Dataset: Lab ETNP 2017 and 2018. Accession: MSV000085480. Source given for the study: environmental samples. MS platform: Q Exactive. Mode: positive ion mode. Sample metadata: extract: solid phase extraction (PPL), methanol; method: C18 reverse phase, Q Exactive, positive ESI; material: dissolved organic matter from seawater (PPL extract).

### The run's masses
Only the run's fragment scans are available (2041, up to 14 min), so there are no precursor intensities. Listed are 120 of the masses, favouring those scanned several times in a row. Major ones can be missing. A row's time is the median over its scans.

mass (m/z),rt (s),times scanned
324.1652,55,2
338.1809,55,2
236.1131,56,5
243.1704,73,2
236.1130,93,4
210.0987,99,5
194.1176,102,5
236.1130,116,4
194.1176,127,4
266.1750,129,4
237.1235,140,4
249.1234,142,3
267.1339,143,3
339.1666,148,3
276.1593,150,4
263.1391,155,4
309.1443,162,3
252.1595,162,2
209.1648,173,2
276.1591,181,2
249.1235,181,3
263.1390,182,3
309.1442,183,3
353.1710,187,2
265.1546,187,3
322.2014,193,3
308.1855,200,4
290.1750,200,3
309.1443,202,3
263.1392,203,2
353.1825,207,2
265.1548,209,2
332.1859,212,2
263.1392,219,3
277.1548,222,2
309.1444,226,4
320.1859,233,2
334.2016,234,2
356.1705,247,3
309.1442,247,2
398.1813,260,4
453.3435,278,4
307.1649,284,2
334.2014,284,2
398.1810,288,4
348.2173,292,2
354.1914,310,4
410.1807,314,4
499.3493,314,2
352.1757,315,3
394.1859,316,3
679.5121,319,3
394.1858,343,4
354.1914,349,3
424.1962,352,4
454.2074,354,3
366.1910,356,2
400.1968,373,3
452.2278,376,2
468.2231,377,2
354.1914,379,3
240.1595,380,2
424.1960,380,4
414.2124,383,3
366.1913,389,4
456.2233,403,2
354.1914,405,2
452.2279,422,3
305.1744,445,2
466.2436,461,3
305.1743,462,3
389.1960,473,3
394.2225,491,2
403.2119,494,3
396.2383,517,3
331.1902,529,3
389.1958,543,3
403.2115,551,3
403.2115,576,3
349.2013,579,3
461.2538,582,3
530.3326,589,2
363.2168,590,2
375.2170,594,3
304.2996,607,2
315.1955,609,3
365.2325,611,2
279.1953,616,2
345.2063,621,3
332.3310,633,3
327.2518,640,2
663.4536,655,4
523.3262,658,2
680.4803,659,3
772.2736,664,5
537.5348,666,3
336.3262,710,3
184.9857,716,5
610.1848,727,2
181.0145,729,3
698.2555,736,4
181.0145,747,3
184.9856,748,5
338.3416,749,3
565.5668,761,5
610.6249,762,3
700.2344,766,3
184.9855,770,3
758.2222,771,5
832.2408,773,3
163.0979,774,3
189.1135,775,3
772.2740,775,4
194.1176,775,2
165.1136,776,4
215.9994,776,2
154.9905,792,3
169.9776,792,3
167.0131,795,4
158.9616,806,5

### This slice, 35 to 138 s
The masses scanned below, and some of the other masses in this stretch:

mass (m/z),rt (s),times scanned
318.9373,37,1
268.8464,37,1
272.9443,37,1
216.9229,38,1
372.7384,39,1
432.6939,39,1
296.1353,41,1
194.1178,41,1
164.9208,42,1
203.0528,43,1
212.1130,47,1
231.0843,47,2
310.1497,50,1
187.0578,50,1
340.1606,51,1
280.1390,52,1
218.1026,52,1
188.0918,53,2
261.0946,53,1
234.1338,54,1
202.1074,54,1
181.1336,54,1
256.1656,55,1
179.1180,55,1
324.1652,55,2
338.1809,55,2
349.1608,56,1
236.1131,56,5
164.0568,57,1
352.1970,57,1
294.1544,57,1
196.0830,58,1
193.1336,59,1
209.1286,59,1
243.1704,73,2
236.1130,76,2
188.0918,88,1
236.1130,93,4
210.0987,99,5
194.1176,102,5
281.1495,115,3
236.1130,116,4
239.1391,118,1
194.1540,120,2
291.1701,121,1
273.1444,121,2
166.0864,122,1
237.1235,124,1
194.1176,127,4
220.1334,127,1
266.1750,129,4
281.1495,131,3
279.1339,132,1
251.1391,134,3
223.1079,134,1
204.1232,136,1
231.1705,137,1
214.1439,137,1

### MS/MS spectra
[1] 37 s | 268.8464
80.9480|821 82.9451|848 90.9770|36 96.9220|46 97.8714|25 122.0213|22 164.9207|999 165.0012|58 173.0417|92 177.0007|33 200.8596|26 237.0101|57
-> Likely inorganic or metal-containing ion.

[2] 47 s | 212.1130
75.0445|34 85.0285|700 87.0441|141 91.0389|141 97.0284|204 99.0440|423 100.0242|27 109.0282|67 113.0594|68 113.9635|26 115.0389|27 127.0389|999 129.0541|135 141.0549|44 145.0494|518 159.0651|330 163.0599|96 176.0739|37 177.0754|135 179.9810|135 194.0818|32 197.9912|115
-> Likely formula C7H14O6 ([M+NH4]+, ion C7H18NO6+).
Assigned peaks:
  m/z 85.0285 C4H5O2+
  m/z 87.0441 C4H7O2+
  m/z 91.0389 C3H7O3+
  m/z 97.0284 C5H5O2+
  m/z 99.0440 C5H7O2+
  m/z 109.0282 C6H5O2+
  m/z 113.0594 C6H9O2+
  m/z 127.0389 C6H7O3+
  m/z 129.0541 C6H9O3+
  m/z 141.0549 C7H9O3+
  m/z 145.0494 C6H9O4+
  m/z 159.0651 C7H11O4+
  m/z 163.0599 C6H11O5+
  m/z 177.0754 C7H13O5+

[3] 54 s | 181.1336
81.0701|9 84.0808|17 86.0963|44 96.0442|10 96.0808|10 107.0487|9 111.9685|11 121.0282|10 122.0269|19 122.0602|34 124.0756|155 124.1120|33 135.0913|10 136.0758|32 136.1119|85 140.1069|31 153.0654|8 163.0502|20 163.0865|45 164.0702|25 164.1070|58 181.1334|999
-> Ion formula probably C10H17N2O+.
Assigned peaks:
  m/z 81.0701 C6H9+
  m/z 84.0808 C5H10N+
  m/z 86.0963 C5H12N+
  m/z 96.0442 C5H6NO+
  m/z 96.0808 C6H10N+
  m/z 107.0487 C7H7O+
  m/z 122.0602 C7H8NO+
  m/z 124.0756 C7H10NO+
  m/z 124.1120 C8H14N+
  m/z 135.0913 C8H11N2+
  m/z 136.0758 C8H10NO+
  m/z 136.1119 C9H14N+
  m/z 140.1069 C8H14NO+
  m/z 164.1070 C10H14NO+
  m/z 181.1334 C10H17N2O+ precursor

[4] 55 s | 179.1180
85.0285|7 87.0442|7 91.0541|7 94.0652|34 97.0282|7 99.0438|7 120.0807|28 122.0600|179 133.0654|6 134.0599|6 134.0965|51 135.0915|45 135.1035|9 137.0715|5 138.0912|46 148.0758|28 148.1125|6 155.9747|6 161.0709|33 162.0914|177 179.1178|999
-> The ion is C10H15N2O+.
Assigned peaks:
  m/z 94.0652 C6H8N+
  m/z 120.0807 C8H10N+
  m/z 122.0600 C7H8NO+
  m/z 134.0965 C9H12N+
  m/z 135.0915 C8H11N2+
  m/z 138.0912 C8H12NO+
  m/z 148.0758 C9H10NO+
  m/z 162.0914 C10H12NO+
  m/z 179.1178 C10H15N2O+ precursor

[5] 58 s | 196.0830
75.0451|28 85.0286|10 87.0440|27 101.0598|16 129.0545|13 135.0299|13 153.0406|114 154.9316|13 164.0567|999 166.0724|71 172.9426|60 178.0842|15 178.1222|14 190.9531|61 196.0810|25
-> Likely formula C7H9N5O2 ([M+H]+, ion C7H10N5O2+).
Assigned peaks:
  m/z 153.0406 C5H5N4O2+
  m/z 164.0567 C6H6N5O+
  m/z 166.0724 C6H8N5O+
  m/z 196.0810 C7H10N5O2+ precursor
Ranked candidates for C7H9N5O2 [M+H]+:
  2-Amino-4-hydroxy-6-(hydroxymethyl)-7,8-dihydropteridine, Nc1nc(=O)c2c([nH]1)NCC(CO)=N2 0.39
  2-amino-7-(methoxymethyl)-1H-purin-6-one, COCn1cnc2nc(N)[nH]c(=O)c21 0.07
  6-imino-1-methoxy-9-methyl-7H-purin-8-one, COn1cnc2c([nH]c(=O)n2C)c1=N 0.04
  not listed 0.50

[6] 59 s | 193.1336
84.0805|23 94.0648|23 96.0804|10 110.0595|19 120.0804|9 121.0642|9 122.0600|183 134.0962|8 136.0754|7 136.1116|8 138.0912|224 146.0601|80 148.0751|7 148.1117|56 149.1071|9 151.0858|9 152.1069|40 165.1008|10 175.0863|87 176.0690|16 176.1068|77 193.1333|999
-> The ion is C11H17N2O+.
Assigned peaks:
  m/z 84.0805 C5H10N+
  m/z 94.0648 C6H8N+
  m/z 96.0804 C6H10N+
  m/z 110.0595 C6H8NO+
  m/z 121.0642 C8H9O+
  m/z 122.0600 C7H8NO+
  m/z 138.0912 C8H12NO+
  m/z 148.1117 C10H14N+
  m/z 151.0858 C8H11N2O+
  m/z 152.1069 C9H14NO+
  m/z 176.1068 C11H14NO+
  m/z 193.1333 C11H17N2O+ precursor

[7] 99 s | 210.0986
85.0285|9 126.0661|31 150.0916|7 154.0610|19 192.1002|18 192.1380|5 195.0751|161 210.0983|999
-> Likely formula C8H11N5O2 ([M+H]+, ion C8H12N5O2+). Class: Imidazopyrimidines.
Assigned peaks:
  m/z 85.0285 C4H5O2+
  m/z 126.0661 C5H8N3O+
  m/z 154.0610 C6H8N3O2+
  m/z 195.0751 C7H9N5O2+•
  m/z 210.0983 C8H12N5O2+ precursor
Ranked candidates for C8H11N5O2 [M+H]+:
  8-hydroxy-6-imino-1,3,9-trimethylpurin-2-one, Cn1c(=N)c2nc(O)n(C)c2n(C)c1=O 0.08
  2-amino-6-methoxy-7,9-dimethylpurin-8-one, COc1nc(N)nc2c1n(C)c(=O)n2C 0.06
  8-Aminocaffeine, Cn1c(=O)c2c(nc(N)n2C)n(C)c1=O 0.04
  Cn1c(=O)c2c(nc(O)n2C)n(C)c1=N (in silico) 0.03
  not listed 0.79

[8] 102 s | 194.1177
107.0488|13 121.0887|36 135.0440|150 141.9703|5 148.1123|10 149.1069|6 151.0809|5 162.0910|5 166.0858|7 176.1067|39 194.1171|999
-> Likely formula C11H15NO2 ([M+H]+, ion C11H16NO2+).
Assigned peaks:
  m/z 107.0488 C7H7O+
  m/z 121.0887 C8H11N+•
  m/z 135.0440 C8H7O2+
  m/z 148.1123 C10H14N+
  m/z 166.0858 C9H12NO2+
  m/z 176.1067 C11H14NO+
  m/z 194.1171 C11H16NO2+ precursor
Ranked candidates for C11H15NO2 [M+H]+:
  2-phenyl-2-(propylamino)acetic acid, CCCNC(C(=O)O)c1ccccc1 0.11
  2-phenyl-2-(trimethylazaniumyl)acetate, C[N+](C)(C)C(C(=O)[O-])c1ccccc1 0.07
  not listed 0.82

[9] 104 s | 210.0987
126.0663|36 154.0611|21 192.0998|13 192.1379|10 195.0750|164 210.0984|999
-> Likely formula C8H11N5O2 ([M+H]+, ion C8H12N5O2+). Class: Imidazopyrimidines.
Assigned peaks:
  m/z 126.0663 C5H8N3O+
  m/z 154.0611 C6H8N3O2+
  m/z 195.0750 C7H9N5O2+•
  m/z 210.0984 C8H12N5O2+ precursor
Ranked candidates for C8H11N5O2 [M+H]+:
  8-hydroxy-6-imino-1,3,9-trimethylpurin-2-one, Cn1c(=N)c2nc(O)n(C)c2n(C)c1=O 0.08
  2-amino-6-methoxy-7,9-dimethylpurin-8-one, COc1nc(N)nc2c1n(C)c(=O)n2C 0.06
  8-Aminocaffeine, Cn1c(=O)c2c(nc(N)n2C)n(C)c1=O 0.04
  Cn1c(=O)c2c(nc(O)n2C)n(C)c1=N (in silico) 0.03
  not listed 0.79

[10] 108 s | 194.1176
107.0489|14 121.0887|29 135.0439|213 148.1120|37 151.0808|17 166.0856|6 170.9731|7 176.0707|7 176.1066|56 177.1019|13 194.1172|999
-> Likely formula C11H15NO2 ([M+H]+, ion C11H16NO2+).
Assigned peaks:
  m/z 107.0489 C7H7O+
  m/z 121.0887 C8H11N+•
  m/z 135.0439 C8H7O2+
  m/z 148.1120 C10H14N+
  m/z 176.1066 C11H14NO+
  m/z 194.1172 C11H16NO2+ precursor
Ranked candidates for C11H15NO2 [M+H]+:
  2-phenyl-2-(propylamino)acetic acid, CCCNC(C(=O)O)c1ccccc1 0.11
  2-phenyl-2-(trimethylazaniumyl)acetate, C[N+](C)(C)C(C(=O)[O-])c1ccccc1 0.07
  not listed 0.82

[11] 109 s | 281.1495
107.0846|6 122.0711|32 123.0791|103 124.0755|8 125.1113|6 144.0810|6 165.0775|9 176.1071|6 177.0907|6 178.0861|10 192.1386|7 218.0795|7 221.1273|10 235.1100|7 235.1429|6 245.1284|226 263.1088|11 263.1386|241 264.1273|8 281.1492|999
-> The ion is C14H21N2O4+.
Assigned peaks:
  m/z 178.0861 C10H12NO2+
  m/z 245.1284 C14H17N2O2+
  m/z 263.1386 C14H19N2O3+
  m/z 281.1492 C14H21N2O4+ precursor

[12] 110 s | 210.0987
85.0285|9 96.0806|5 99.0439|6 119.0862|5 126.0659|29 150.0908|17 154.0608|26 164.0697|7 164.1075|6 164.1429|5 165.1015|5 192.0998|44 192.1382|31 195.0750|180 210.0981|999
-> Likely formula C8H11N5O2 ([M+H]+, ion C8H12N5O2+). Class: Imidazopyrimidines.
Assigned peaks:
  m/z 85.0285 C4H5O2+
  m/z 126.0659 C5H8N3O+
  m/z 154.0608 C6H8N3O2+
  m/z 195.0750 C7H9N5O2+•
  m/z 210.0981 C8H12N5O2+ precursor
Ranked candidates for C8H11N5O2 [M+H]+:
  8-hydroxy-6-imino-1,3,9-trimethylpurin-2-one, Cn1c(=N)c2nc(O)n(C)c2n(C)c1=O 0.08
  2-amino-6-methoxy-7,9-dimethylpurin-8-one, COc1nc(N)nc2c1n(C)c(=O)n2C 0.06
  8-Aminocaffeine, Cn1c(=O)c2c(nc(N)n2C)n(C)c1=O 0.04
  Cn1c(=O)c2c(nc(O)n2C)n(C)c1=N (in silico) 0.03
  not listed 0.79

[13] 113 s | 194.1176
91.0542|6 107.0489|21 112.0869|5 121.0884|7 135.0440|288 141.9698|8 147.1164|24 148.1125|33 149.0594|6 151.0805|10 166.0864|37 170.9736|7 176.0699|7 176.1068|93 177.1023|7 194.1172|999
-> Likely formula C11H15NO2 ([M+H]+, ion C11H16NO2+).
Assigned peaks:
  m/z 107.0489 C7H7O+
  m/z 135.0440 C8H7O2+
  m/z 148.1125 C10H14N+
  m/z 166.0864 C9H12NO2+
  m/z 176.1068 C11H14NO+
  m/z 194.1172 C11H16NO2+ precursor
Ranked candidates for C11H15NO2 [M+H]+:
  2-phenyl-2-(propylamino)acetic acid, CCCNC(C(=O)O)c1ccccc1 0.12
  2-phenyl-2-(trimethylazaniumyl)acetate, C[N+](C)(C)C(C(=O)[O-])c1ccccc1 0.07
  not listed 0.81

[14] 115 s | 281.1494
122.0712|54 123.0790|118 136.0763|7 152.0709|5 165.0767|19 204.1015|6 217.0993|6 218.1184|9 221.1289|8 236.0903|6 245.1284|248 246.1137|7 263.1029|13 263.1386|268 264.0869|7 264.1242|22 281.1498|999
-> The ion is C14H21N2O4+.
Assigned peaks:
  m/z 245.1284 C14H17N2O2+
  m/z 263.1386 C14H19N2O3+
  m/z 281.1498 C14H21N2O4+ precursor

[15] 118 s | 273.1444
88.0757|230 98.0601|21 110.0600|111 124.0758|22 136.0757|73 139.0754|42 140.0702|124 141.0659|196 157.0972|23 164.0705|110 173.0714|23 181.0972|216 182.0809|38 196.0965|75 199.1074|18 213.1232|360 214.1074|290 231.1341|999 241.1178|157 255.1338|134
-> The ion is C12H21N2O5+.
Assigned peaks:
  m/z 88.0757 C4H10NO+
  m/z 110.0600 C6H8NO+
  m/z 136.0757 C8H10NO+
  m/z 139.0754 C8H11O2+
  m/z 140.0702 C7H10NO2+
  m/z 141.0659 C6H9N2O2+
  m/z 164.0705 C9H10NO2+
  m/z 181.0972 C9H13N2O2+
  m/z 196.0965 C10H14NO3+
  m/z 213.1232 C10H17N2O3+
  m/z 214.1074 C10H16NO4+
  m/z 231.1341 C10H19N2O4+
  m/z 241.1178 C11H17N2O4+
  m/z 255.1338 C12H19N2O4+

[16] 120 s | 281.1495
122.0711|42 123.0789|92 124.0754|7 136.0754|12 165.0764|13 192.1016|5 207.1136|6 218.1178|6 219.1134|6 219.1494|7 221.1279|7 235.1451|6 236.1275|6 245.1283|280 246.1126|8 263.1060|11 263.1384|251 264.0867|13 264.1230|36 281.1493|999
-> The ion is C14H21N2O4+.
Assigned peaks:
  m/z 136.0754 C8H10NO+
  m/z 245.1283 C14H17N2O2+
  m/z 263.1384 C14H19N2O3+
  m/z 264.1230 C14H18NO4+
  m/z 281.1493 C14H21N2O4+ precursor

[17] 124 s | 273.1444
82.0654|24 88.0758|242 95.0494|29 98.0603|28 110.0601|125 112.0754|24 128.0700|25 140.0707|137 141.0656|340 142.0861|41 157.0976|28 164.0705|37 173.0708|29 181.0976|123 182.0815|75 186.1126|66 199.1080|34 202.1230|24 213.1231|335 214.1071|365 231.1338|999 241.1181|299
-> The ion is C12H21N2O5+.
Assigned peaks:
  m/z 88.0758 C4H10NO+
  m/z 110.0601 C6H8NO+
  m/z 140.0707 C7H10NO2+
  m/z 141.0656 C6H9N2O2+
  m/z 142.0861 C7H12NO2+
  m/z 181.0976 C9H13N2O2+
  m/z 182.0815 C9H12NO3+
  m/z 186.1126 C9H16NO3+
  m/z 213.1231 C10H17N2O3+
  m/z 214.1071 C10H16NO4+
  m/z 231.1338 C10H19N2O4+
  m/z 241.1181 C11H17N2O4+

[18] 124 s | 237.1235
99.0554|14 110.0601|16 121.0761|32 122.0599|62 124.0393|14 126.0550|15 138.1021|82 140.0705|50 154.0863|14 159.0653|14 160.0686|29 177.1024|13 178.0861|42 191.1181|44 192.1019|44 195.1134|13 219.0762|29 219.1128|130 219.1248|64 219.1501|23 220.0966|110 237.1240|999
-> The ion is C12H17N2O3+.
Assigned peaks:
  m/z 99.0554 C4H7N2O+
  m/z 110.0601 C6H8NO+
  m/z 121.0761 C7H9N2+
  m/z 122.0599 C7H8NO+
  m/z 124.0393 C6H6NO2+
  m/z 126.0550 C6H8NO2+
  m/z 140.0705 C7H10NO2+
  m/z 154.0863 C8H12NO2+
  m/z 177.1024 C10H13N2O+
  m/z 178.0861 C10H12NO2+
  m/z 191.1181 C11H15N2O+
  m/z 192.1019 C11H14NO2+
  m/z 195.1134 C10H15N2O2+
  m/z 219.1128 C12H15N2O2+
  m/z 220.0966 C12H14NO3+
  m/z 237.1240 C12H17N2O3+ precursor

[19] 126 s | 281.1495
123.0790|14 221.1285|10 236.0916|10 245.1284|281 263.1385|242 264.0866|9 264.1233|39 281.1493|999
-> The ion is C14H21N2O4+.
Assigned peaks:
  m/z 245.1284 C14H17N2O2+
  m/z 263.1385 C14H19N2O3+
  m/z 264.1233 C14H18NO4+
  m/z 281.1493 C14H21N2O4+ precursor
Ranked candidates for C14H20N2O4 [M+H]+:
  NCCCC(NC(Cc1ccccc1)C(=O)O)C(=O)O 0.16
  2,5-bis(propylamino)terephthalic acid, CCCNc1cc(C(=O)O)c(NCCC)cc1C(=O)O 0.09
  not listed 0.75

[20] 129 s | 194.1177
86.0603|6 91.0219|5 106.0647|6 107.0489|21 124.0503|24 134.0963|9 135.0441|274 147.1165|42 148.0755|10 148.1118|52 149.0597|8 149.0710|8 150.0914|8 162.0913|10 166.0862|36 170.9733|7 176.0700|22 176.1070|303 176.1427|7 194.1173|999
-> Likely formula C11H15NO2 ([M+H]+, ion C11H16NO2+).
Assigned peaks:
  m/z 107.0489 C7H7O+
  m/z 135.0441 C8H7O2+
  m/z 148.1118 C10H14N+
  m/z 166.0862 C9H12NO2+
  m/z 176.1070 C11H14NO+
  m/z 194.1173 C11H16NO2+ precursor
Ranked candidates for C11H15NO2 [M+H]+:
  2-phenyl-2-(propylamino)acetic acid, CCCNC(C(=O)O)c1ccccc1 0.12
  2-phenyl-2-(trimethylazaniumyl)acetate, C[N+](C)(C)C(C(=O)[O-])c1ccccc1 0.07
  not listed 0.81

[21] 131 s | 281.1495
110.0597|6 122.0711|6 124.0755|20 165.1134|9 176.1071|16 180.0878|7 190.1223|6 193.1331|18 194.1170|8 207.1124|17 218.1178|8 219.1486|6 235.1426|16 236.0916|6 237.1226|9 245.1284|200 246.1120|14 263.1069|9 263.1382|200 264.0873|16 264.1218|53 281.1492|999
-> The ion is C14H21N2O4+.
Assigned peaks:
  m/z 124.0755 C7H10NO+
  m/z 176.1071 C11H14NO+
  m/z 193.1331 C11H17N2O+
  m/z 194.1170 C11H16NO2+
  m/z 207.1124 C11H15N2O2+
  m/z 237.1226 C12H17N2O3+
  m/z 245.1284 C14H17N2O2+
  m/z 246.1120 C14H16NO3+
  m/z 263.1382 C14H19N2O3+
  m/z 281.1492 C14H21N2O4+ precursor
Ranked candidates for C14H20N2O4 [M+H]+:
  NCCCC(NC(Cc1ccccc1)C(=O)O)C(=O)O 0.16
  2,5-bis(propylamino)terephthalic acid, CCCNc1cc(C(=O)O)c(NCCC)cc1C(=O)O 0.09
  not listed 0.75

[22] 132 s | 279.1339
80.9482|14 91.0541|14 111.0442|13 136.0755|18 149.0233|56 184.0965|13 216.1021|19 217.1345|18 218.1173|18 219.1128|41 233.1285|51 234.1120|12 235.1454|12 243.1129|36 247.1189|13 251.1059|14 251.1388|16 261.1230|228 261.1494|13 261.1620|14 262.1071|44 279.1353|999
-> Likely formula C14H18N2O4 ([M+H]+, ion C14H19N2O4+).
Assigned peaks:
  m/z 91.0541 C7H7+
  m/z 111.0442 C6H7O2+
  m/z 136.0755 C8H10NO+
  m/z 149.0233 C8H5O3+
  m/z 184.0965 C9H14NO3+
  m/z 216.1021 C13H14NO2+
  m/z 218.1173 C13H16NO2+
  m/z 219.1128 C12H15N2O2+
  m/z 233.1285 C13H17N2O2+
  m/z 234.1120 C13H16NO3+
  m/z 243.1129 C14H15N2O2+
  m/z 251.1388 C13H19N2O3+
  m/z 261.1230 C14H17N2O3+
  m/z 262.1071 C14H16NO4+
  m/z 279.1353 C14H19N2O4+ precursor

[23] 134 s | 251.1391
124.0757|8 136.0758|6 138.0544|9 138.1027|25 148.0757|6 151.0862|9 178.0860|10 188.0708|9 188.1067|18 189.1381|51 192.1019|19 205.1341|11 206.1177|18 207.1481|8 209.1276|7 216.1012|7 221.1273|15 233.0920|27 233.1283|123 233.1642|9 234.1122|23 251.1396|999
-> The ion is C13H19N2O3+.
Assigned peaks:
  m/z 124.0757 C7H10NO+
  m/z 136.0758 C8H10NO+
  m/z 138.0544 C7H8NO2+
  m/z 148.0757 C9H10NO+
  m/z 151.0862 C8H11N2O+
  m/z 178.0860 C10H12NO2+
  m/z 188.0708 C11H10NO2+
  m/z 188.1067 C12H14NO+
  m/z 189.1381 C12H17N2+
  m/z 192.1019 C11H14NO2+
  m/z 205.1341 C12H17N2O+
  m/z 206.1177 C12H16NO2+
  m/z 209.1276 C11H17N2O2+
  m/z 216.1012 C13H14NO2+
  m/z 233.1283 C13H17N2O2+
  m/z 234.1122 C13H16NO3+
  m/z 251.1396 C13H19N2O3+ precursor

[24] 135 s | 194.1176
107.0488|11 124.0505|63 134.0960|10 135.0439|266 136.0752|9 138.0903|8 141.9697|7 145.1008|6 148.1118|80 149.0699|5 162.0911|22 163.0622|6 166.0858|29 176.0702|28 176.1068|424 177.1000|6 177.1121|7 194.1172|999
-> Likely formula C11H15NO2 ([M+H]+, ion C11H16NO2+).
Assigned peaks:
  m/z 135.0439 C8H7O2+
  m/z 148.1118 C10H14N+
  m/z 162.0911 C10H12NO+
  m/z 166.0858 C9H12NO2+
  m/z 176.1068 C11H14NO+
  m/z 194.1172 C11H16NO2+ precursor

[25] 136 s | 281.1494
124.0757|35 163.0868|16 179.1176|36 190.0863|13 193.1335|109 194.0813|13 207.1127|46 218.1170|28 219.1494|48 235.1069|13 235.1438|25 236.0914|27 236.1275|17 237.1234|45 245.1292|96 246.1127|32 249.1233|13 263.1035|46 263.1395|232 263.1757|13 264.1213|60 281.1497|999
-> The ion is C14H21N2O4+.
Assigned peaks:
  m/z 124.0757 C7H10NO+
  m/z 163.0868 C9H11N2O+
  m/z 179.1176 C10H15N2O+
  m/z 190.0863 C11H12NO2+
  m/z 193.1335 C11H17N2O+
  m/z 194.0813 C10H12NO3+
  m/z 207.1127 C11H15N2O2+
  m/z 218.1170 C13H16NO2+
  m/z 219.1494 C13H19N2O+
  m/z 235.1069 C12H15N2O3+
  m/z 235.1438 C13H19N2O2+
  m/z 236.0914 C12H14NO4+
  m/z 236.1275 C13H18NO3+
  m/z 237.1234 C12H17N2O3+
  m/z 245.1292 C14H17N2O2+
  m/z 246.1127 C14H16NO3+
  m/z 249.1233 C13H17N2O3+
  m/z 263.1395 C14H19N2O3+
  m/z 281.1497 C14H21N2O4+ precursor

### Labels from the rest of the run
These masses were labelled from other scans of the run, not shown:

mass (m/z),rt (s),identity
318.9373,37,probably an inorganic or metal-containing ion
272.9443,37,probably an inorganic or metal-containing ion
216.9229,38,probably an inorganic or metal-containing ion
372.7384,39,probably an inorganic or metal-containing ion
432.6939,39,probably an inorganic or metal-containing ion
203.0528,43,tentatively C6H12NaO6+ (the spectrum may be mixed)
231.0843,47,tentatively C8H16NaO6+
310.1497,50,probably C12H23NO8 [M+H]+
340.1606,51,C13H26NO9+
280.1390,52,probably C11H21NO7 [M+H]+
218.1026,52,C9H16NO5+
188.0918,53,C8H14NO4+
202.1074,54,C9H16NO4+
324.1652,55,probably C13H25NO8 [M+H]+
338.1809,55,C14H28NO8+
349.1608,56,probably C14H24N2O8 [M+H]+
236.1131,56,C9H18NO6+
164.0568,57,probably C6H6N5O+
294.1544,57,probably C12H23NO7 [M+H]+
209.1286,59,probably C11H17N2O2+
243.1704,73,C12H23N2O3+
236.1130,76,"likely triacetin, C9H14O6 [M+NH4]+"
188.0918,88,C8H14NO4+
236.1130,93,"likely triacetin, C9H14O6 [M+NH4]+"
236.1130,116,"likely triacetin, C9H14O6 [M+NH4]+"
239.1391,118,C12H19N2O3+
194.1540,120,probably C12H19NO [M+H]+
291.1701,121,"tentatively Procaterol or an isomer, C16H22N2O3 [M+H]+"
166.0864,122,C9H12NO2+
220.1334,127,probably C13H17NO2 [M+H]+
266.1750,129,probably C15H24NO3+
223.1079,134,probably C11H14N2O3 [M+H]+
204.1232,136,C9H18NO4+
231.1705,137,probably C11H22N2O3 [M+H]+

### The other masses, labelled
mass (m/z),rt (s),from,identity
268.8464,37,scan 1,probably an inorganic or metal-containing ion
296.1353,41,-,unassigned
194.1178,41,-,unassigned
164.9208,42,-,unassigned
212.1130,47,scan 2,probably C7H14O6 [M+NH4]+
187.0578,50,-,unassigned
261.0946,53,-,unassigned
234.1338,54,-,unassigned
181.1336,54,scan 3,tentatively C10H17N2O+
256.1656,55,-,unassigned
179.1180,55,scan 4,C10H15N2O+
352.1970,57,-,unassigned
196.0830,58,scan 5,probably C7H9N5O2 [M+H]+
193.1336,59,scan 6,C11H17N2O+
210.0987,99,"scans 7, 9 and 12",probably C8H11N5O2 [M+H]+
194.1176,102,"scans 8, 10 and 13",probably C11H15NO2 [M+H]+
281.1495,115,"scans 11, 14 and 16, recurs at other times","C14H21N2O4+ (perhaps background, or a peak's tail)"
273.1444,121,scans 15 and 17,C12H21N2O5+
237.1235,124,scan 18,C12H17N2O3+
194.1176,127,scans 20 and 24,probably C11H15NO2 [M+H]+
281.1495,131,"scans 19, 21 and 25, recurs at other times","C14H21N2O4+ (perhaps background, or a peak's tail)"
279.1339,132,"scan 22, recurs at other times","probably C14H18N2O4 [M+H]+ (perhaps background, or a peak's tail)"
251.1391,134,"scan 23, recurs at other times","C13H19N2O3+ (perhaps background, or a peak's tail)"
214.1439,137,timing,probably [M+H-NH3]+ of the molecule that gives 231.1705 (C11H22N2O3)

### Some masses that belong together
- At 137 s, 2 masses probably come from one molecule, C11H22N2O3: 231.1705 [M+H]+ and 214.1439 [M+H-NH3]+.